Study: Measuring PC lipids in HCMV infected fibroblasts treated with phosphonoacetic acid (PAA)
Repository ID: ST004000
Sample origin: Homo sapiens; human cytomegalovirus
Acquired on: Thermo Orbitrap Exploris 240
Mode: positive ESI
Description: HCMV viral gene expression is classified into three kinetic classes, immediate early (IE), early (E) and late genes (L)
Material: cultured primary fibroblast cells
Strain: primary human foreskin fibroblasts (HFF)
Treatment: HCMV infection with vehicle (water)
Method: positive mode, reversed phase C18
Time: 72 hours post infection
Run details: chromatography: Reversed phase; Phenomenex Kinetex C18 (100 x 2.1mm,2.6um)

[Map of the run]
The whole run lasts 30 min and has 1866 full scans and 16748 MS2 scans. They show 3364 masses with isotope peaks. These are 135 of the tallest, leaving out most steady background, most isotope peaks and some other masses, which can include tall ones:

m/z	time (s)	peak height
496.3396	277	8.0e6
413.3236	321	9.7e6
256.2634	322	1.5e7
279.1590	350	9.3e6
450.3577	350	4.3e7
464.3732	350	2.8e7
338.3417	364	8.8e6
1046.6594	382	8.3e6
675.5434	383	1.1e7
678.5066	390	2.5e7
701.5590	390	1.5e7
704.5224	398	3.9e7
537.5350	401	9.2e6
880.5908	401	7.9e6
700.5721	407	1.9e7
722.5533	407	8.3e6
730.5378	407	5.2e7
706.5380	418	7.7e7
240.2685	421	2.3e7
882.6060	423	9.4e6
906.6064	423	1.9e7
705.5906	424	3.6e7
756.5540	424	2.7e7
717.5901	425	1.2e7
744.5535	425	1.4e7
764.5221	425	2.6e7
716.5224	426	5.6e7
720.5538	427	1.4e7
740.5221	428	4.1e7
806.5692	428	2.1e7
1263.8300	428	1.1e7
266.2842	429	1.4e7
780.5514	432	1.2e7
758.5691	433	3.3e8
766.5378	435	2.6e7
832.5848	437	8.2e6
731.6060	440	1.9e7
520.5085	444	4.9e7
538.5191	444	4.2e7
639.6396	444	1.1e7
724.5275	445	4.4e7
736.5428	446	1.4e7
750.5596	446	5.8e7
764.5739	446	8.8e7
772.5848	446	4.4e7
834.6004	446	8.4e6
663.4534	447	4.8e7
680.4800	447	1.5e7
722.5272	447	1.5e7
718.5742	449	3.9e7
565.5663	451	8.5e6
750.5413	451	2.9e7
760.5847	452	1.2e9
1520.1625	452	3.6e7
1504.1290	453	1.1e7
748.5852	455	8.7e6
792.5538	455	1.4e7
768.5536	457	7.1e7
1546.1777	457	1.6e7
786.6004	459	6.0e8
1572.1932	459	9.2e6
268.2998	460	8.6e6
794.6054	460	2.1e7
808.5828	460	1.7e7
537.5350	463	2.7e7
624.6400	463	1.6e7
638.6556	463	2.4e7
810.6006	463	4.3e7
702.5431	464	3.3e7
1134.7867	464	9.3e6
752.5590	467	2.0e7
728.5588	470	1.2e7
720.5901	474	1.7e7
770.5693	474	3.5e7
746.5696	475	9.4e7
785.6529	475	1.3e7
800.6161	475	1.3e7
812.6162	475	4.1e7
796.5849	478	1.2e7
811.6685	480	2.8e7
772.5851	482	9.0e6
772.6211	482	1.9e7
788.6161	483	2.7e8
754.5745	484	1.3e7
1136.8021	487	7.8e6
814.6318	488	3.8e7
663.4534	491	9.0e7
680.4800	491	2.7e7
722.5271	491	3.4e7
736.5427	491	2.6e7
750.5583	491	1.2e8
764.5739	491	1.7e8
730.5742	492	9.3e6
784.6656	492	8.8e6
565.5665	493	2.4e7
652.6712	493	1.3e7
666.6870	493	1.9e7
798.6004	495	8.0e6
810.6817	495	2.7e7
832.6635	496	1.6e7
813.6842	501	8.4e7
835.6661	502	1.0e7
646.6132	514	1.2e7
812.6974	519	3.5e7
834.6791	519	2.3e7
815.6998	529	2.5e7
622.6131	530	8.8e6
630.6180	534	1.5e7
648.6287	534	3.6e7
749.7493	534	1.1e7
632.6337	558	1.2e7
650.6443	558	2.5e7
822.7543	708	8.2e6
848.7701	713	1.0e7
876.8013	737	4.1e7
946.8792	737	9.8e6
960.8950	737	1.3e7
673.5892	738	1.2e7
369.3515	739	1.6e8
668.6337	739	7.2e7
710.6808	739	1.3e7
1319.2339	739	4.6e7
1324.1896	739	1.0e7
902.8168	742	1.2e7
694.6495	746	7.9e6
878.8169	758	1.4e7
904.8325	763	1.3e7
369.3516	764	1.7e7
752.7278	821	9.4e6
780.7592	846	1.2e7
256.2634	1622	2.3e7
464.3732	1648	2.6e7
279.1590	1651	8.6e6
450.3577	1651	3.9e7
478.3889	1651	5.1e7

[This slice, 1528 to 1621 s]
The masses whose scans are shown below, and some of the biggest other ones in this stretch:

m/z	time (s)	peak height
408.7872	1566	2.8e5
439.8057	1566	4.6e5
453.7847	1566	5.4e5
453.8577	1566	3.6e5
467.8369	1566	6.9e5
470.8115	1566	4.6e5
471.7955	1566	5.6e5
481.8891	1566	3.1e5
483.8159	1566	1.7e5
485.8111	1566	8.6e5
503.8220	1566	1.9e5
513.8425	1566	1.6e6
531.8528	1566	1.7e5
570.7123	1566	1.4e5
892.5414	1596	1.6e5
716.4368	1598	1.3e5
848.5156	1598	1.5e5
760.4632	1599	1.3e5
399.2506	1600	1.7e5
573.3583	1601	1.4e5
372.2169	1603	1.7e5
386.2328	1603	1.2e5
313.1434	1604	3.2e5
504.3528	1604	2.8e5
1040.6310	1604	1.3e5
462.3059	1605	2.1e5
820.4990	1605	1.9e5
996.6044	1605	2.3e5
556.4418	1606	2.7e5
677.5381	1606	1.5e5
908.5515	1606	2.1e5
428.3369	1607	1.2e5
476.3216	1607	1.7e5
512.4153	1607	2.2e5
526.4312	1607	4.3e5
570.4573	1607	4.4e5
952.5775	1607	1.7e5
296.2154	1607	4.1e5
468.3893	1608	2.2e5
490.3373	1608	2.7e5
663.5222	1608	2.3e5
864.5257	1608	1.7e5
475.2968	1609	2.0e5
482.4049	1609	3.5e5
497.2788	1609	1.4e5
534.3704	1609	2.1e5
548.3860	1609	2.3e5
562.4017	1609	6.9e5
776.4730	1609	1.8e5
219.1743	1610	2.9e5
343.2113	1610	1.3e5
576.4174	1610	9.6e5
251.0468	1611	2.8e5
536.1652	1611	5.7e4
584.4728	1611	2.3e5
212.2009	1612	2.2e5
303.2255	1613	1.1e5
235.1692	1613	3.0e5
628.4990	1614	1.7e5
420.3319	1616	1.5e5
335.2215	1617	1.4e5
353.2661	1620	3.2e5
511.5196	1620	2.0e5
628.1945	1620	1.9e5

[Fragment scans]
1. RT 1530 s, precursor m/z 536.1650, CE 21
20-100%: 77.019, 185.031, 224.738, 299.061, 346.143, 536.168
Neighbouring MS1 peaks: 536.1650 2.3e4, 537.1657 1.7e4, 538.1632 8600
Reads as siloxane background ion. A better scan would help confirm this.

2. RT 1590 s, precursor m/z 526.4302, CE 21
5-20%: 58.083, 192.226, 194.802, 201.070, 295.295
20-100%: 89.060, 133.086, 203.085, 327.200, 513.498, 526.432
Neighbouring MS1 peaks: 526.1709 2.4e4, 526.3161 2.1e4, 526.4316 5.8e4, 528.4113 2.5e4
Composition C27H60NO8+; not identified further. A better scan would help confirm this.

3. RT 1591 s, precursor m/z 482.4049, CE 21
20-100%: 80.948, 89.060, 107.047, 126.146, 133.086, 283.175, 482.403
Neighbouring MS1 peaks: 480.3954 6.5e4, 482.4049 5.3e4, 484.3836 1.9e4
Likely formula C25H52O7 ([M+NH4]+, ion C25H56NO7+). Likely class: Organooxygen compounds. A better scan would help confirm this.
Structure candidates for C25H52O7 [M+NH4]+, most likely first: CCCCCCCCCCCCCOCCOCCOCCOCCOCCOCCO, p=0.20; CCCCCCCCCCCC(C)OCCOCCOCCOCCOCCOCCO (in silico), p=0.09; not listed, p=0.71

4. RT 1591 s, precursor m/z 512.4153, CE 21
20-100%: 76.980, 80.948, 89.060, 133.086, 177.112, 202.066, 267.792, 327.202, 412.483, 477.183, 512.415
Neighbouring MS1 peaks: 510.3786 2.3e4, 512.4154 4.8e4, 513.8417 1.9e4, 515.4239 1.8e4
Likely formula C26H54O8 ([M+NH4]+, ion C26H58NO8+).

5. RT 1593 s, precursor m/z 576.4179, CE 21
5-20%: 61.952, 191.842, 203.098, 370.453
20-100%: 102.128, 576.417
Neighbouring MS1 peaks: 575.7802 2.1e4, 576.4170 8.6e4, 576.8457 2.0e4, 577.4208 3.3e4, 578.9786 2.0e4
Candidate ion formulas, none certain: C34H59NO4P+ 0.16.

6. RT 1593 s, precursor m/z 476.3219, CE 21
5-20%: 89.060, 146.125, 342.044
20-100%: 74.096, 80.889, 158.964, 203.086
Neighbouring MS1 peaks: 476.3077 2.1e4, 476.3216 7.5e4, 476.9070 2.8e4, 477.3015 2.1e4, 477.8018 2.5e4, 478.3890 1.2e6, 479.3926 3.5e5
Unknown.

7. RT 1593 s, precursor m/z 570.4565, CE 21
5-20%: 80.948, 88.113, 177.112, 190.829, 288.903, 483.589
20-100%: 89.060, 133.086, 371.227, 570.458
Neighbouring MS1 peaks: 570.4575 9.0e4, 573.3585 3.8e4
Composition C29H64NO9+; not identified further.

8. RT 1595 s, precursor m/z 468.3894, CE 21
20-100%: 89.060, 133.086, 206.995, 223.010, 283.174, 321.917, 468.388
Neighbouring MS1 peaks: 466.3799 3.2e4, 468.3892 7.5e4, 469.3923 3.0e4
Likely formula C24H50O7 ([M+NH4]+, ion C24H54NO7+).
Structure candidates for C24H50O7 [M+NH4]+, most likely first: Hexaethylene glycol monododecyl ether, CCCCCCCCCCCCOCCOCCOCCOCCOCCOCCO, p=0.14; CCCCCCCCCCC(C)OCCOCCOCCOCCOCCOCCO (in silico), p=0.10; CC(C)CC(C)CC(CC(C)C)OCCOCCOCCOCCOCCOCCO, p=0.05; not listed, p=0.71

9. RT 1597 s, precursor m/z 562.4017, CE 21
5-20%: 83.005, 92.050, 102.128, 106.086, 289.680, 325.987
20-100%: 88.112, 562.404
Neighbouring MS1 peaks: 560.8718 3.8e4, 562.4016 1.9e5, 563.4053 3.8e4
Candidate ion formulas, none certain: C33H57NO4P+ 0.48.

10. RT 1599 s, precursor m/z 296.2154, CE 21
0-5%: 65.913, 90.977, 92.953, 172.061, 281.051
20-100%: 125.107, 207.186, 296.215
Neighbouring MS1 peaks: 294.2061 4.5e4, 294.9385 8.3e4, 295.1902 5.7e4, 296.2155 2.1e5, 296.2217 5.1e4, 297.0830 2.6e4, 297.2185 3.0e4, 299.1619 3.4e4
Candidate ion formulas, none certain: C16H30N3S+ 0.66.

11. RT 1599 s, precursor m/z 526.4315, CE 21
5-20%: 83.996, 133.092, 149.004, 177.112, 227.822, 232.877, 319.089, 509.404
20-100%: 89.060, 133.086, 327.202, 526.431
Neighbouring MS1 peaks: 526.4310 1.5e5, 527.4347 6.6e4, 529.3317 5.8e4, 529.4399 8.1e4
Likely formula C27H56O8 ([M+NH4]+, ion C27H60NO8+). Likely class: Organooxygen compounds.
Structure candidates for C27H56O8 [M+NH4]+, most likely first: CCCCCCCCCCCCCOCCOCCOCCOCCOCCOCCOCCO, p=0.19; CCCCCCCCCCCC(C)OCCOCCOCCOCCOCCOCCOCCO (in silico), p=0.10; not listed, p=0.71

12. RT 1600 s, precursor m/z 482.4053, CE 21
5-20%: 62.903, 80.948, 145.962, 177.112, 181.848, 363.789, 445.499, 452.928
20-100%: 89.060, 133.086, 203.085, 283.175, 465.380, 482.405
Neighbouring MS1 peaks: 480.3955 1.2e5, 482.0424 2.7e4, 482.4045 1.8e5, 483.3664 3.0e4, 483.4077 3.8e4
Tentatively CCCCCCCCCCCCCOCCOCCOCCOCCOCCOCCO or a related isomer (C25H52O7, [M+NH4]+). Likely class: Organooxygen compounds.
Structure candidates for C25H52O7 [M+NH4]+, most likely first: CCCCCCCCCCCCCOCCOCCOCCOCCOCCOCCO, p=0.23; not listed, p=0.77

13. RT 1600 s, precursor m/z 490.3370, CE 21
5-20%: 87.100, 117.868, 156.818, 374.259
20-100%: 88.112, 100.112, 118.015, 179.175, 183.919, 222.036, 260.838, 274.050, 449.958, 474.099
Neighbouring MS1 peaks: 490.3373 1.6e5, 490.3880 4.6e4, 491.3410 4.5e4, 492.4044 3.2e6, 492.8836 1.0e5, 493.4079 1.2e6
Unassigned.

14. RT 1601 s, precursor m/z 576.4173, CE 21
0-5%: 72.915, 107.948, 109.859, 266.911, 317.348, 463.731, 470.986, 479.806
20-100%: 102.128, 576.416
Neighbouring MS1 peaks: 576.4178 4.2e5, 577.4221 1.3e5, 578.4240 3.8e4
Candidate ion formulas, none certain: C34H59NO4P+ 0.33.

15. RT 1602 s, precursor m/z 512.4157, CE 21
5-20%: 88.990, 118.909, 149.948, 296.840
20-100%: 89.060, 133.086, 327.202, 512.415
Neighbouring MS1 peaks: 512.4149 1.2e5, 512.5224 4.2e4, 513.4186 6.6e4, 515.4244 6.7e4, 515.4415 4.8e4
Likely formula C26H54O8 ([M+NH4]+, ion C26H58NO8+).

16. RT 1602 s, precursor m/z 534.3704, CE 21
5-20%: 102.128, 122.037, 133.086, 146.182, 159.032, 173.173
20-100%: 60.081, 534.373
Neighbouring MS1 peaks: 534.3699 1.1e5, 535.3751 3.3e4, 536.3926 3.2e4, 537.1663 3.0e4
Unassigned.

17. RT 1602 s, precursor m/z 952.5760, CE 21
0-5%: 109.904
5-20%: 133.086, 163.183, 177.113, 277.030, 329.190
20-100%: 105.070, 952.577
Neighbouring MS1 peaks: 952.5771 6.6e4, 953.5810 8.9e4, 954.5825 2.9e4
No confident match or formula.

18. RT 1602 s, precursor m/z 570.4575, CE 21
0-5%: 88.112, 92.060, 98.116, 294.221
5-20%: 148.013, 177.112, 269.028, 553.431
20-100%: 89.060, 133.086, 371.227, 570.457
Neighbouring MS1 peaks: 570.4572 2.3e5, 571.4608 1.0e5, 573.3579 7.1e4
Likely formula C29H60O9 ([M+NH4]+, ion C29H64NO9+).
Structure candidates for C29H60O9 [M+NH4]+, most likely first: CCCCCCCCCCCC(C)OCCOCCOCCOCCOCCOCCOCCOCCO, p=0.23; CCCCCCCCCCCCCOCCOCCOCCOCCOCCOCCOCCOCCO, p=0.06; CCCCCCC(CCCCCC)OCCOCCOCCOCCOCCOCCOCCOCCO (in silico), p=0.03; not listed, p=0.68

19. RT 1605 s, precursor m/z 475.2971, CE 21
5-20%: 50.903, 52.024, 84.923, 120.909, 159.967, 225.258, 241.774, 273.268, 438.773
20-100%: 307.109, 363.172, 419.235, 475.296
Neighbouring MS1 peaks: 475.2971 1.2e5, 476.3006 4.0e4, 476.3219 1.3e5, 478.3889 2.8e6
Likely formula C28H43O4P ([M+H]+, ion C28H44O4P+). Likely class: Organic phosphoric acids and derivatives.
Structure candidates for C28H43O4P [M+H]+, most likely first: bis(2,4-ditert-butylphenyl) hydrogen phosphate, CC(C)(C)c1ccc(OP(=O)(O)Oc2ccc(C(C)(C)C)cc2C(C)(C)C)c(C(C)(C)C)c1, p=0.54; not listed, p=0.46

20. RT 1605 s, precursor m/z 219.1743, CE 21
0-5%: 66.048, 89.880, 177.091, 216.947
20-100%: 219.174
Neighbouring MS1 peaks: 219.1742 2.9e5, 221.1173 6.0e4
Best ion formula, uncertain: C15H23O+. A better scan would help confirm this.

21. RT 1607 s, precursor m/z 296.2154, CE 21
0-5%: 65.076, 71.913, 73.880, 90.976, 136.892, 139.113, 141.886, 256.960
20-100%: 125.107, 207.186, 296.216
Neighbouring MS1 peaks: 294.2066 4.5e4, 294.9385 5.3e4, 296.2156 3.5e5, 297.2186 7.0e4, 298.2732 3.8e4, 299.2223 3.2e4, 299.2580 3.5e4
Candidate ion formulas, none certain: C16H30N3S+ 0.63.

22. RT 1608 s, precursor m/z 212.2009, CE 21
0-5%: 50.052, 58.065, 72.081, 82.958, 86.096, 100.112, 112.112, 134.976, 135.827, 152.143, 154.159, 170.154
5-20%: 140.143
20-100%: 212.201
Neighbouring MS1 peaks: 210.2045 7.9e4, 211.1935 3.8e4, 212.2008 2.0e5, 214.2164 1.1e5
Composition C13H26NO+; not identified further.

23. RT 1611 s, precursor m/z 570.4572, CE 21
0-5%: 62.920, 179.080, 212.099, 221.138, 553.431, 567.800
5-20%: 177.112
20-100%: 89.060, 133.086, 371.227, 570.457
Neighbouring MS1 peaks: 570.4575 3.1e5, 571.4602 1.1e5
Likely formula C29H60O9 ([M+NH4]+, ion C29H64NO9+).
Structure candidates for C29H60O9 [M+NH4]+, most likely first: CCCCCCCCCCCC(C)OCCOCCOCCOCCOCCOCCOCCOCCO, p=0.23; CCCCCCCCCCCCCOCCOCCOCCOCCOCCOCCOCCOCCO, p=0.06; CCCCCCC(CCCCCC)OCCOCCOCCOCCOCCOCCOCCOCCO (in silico), p=0.03; not listed, p=0.68

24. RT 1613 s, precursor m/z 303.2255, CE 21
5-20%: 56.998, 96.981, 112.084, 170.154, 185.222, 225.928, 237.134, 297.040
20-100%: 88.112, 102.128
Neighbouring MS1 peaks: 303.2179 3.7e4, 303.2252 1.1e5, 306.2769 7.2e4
Unassigned.

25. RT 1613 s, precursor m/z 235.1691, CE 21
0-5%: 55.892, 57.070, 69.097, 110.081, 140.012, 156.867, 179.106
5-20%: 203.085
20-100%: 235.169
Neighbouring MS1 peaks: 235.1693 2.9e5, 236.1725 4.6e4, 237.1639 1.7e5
Best ion formula, uncertain: C15H23O2+.

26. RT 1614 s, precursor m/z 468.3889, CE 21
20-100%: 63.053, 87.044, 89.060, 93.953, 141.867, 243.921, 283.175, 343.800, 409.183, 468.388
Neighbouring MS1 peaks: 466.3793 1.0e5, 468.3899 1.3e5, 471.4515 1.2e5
Composition C24H54NO7+; not identified further. A better scan would help confirm this.

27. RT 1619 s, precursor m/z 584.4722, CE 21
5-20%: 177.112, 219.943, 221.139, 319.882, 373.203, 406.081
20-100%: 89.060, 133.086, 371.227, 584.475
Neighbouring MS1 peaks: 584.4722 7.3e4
Tentatively CCCCCCCCCCCCCCOCCOCCOCCOCCOCCOCCOCCOCCO or a related isomer (C30H62O9, [M+NH4]+). Likely class: Organooxygen compounds.
Structure candidates for C30H62O9 [M+NH4]+, most likely first: CCCCCCCCCCCCCCOCCOCCOCCOCCOCCOCCOCCOCCO, p=0.48; not listed, p=0.52

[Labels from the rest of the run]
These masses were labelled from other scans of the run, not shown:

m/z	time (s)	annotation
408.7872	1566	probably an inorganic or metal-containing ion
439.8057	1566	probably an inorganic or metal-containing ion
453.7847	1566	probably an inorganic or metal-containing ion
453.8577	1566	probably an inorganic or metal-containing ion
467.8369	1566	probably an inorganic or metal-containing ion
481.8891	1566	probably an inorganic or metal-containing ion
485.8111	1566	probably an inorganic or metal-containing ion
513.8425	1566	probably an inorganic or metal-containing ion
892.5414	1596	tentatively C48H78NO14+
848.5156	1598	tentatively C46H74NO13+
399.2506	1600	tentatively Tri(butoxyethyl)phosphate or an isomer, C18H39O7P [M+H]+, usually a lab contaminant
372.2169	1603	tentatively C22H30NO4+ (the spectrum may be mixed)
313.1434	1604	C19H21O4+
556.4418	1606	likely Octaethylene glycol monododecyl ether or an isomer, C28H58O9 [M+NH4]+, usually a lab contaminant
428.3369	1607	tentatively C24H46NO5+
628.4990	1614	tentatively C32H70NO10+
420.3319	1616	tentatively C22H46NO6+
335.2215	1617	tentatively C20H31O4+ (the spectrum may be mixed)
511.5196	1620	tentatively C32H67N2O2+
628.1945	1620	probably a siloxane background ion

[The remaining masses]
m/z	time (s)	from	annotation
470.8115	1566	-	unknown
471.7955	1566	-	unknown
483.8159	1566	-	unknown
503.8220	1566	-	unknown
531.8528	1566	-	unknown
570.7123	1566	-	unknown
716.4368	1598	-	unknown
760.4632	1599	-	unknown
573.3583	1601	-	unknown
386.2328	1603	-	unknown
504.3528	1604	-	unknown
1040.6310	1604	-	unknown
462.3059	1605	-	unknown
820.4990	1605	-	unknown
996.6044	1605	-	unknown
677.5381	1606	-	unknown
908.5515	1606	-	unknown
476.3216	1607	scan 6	unknown
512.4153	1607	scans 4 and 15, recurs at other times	probably C26H54O8 [M+NH4]+ (perhaps background, or a peak's tail)
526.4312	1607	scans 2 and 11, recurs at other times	probably C27H56O8 [M+NH4]+ (perhaps background, or a peak's tail)
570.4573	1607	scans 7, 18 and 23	probably C29H60O9 [M+NH4]+
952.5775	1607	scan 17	unknown
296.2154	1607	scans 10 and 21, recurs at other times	unknown (perhaps background, or a peak's tail)
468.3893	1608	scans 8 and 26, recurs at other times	probably C24H50O7 [M+NH4]+ (perhaps background, or a peak's tail)
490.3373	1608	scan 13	unknown
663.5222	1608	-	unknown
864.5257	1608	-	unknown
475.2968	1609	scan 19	probably C28H43O4P [M+H]+
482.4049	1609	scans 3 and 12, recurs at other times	tentatively CCCCCCCCCCCCCOCCOCCOCCOCCOCCOCCO or an isomer, C25H52O7 [M+NH4]+, usually a lab contaminant (perhaps background, or a peak's tail)
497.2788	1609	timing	probably [M+Na]+ of the molecule that gives 475.2968 (C28H43O4P)
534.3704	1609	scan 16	unknown
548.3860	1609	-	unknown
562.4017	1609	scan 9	unknown
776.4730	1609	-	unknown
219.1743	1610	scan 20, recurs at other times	tentatively C15H23O+ (perhaps background, or a peak's tail)
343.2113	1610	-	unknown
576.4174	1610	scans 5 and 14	unknown
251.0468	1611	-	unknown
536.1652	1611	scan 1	probably a siloxane background ion
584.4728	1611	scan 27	tentatively CCCCCCCCCCCCCCOCCOCCOCCOCCOCCOCCOCCOCCO or an isomer, C30H62O9 [M+NH4]+, usually a lab contaminant
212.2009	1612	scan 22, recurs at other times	C13H26NO+ (perhaps background, or a peak's tail)
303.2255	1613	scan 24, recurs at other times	unknown (perhaps background, or a peak's tail)
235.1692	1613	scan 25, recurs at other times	tentatively C15H23O2+ (perhaps background, or a peak's tail)
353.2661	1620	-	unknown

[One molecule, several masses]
- At 1609 s, 2 masses probably come from one molecule, C28H43O4P: 475.2968 [M+H]+ and 497.2788 [M+Na]+.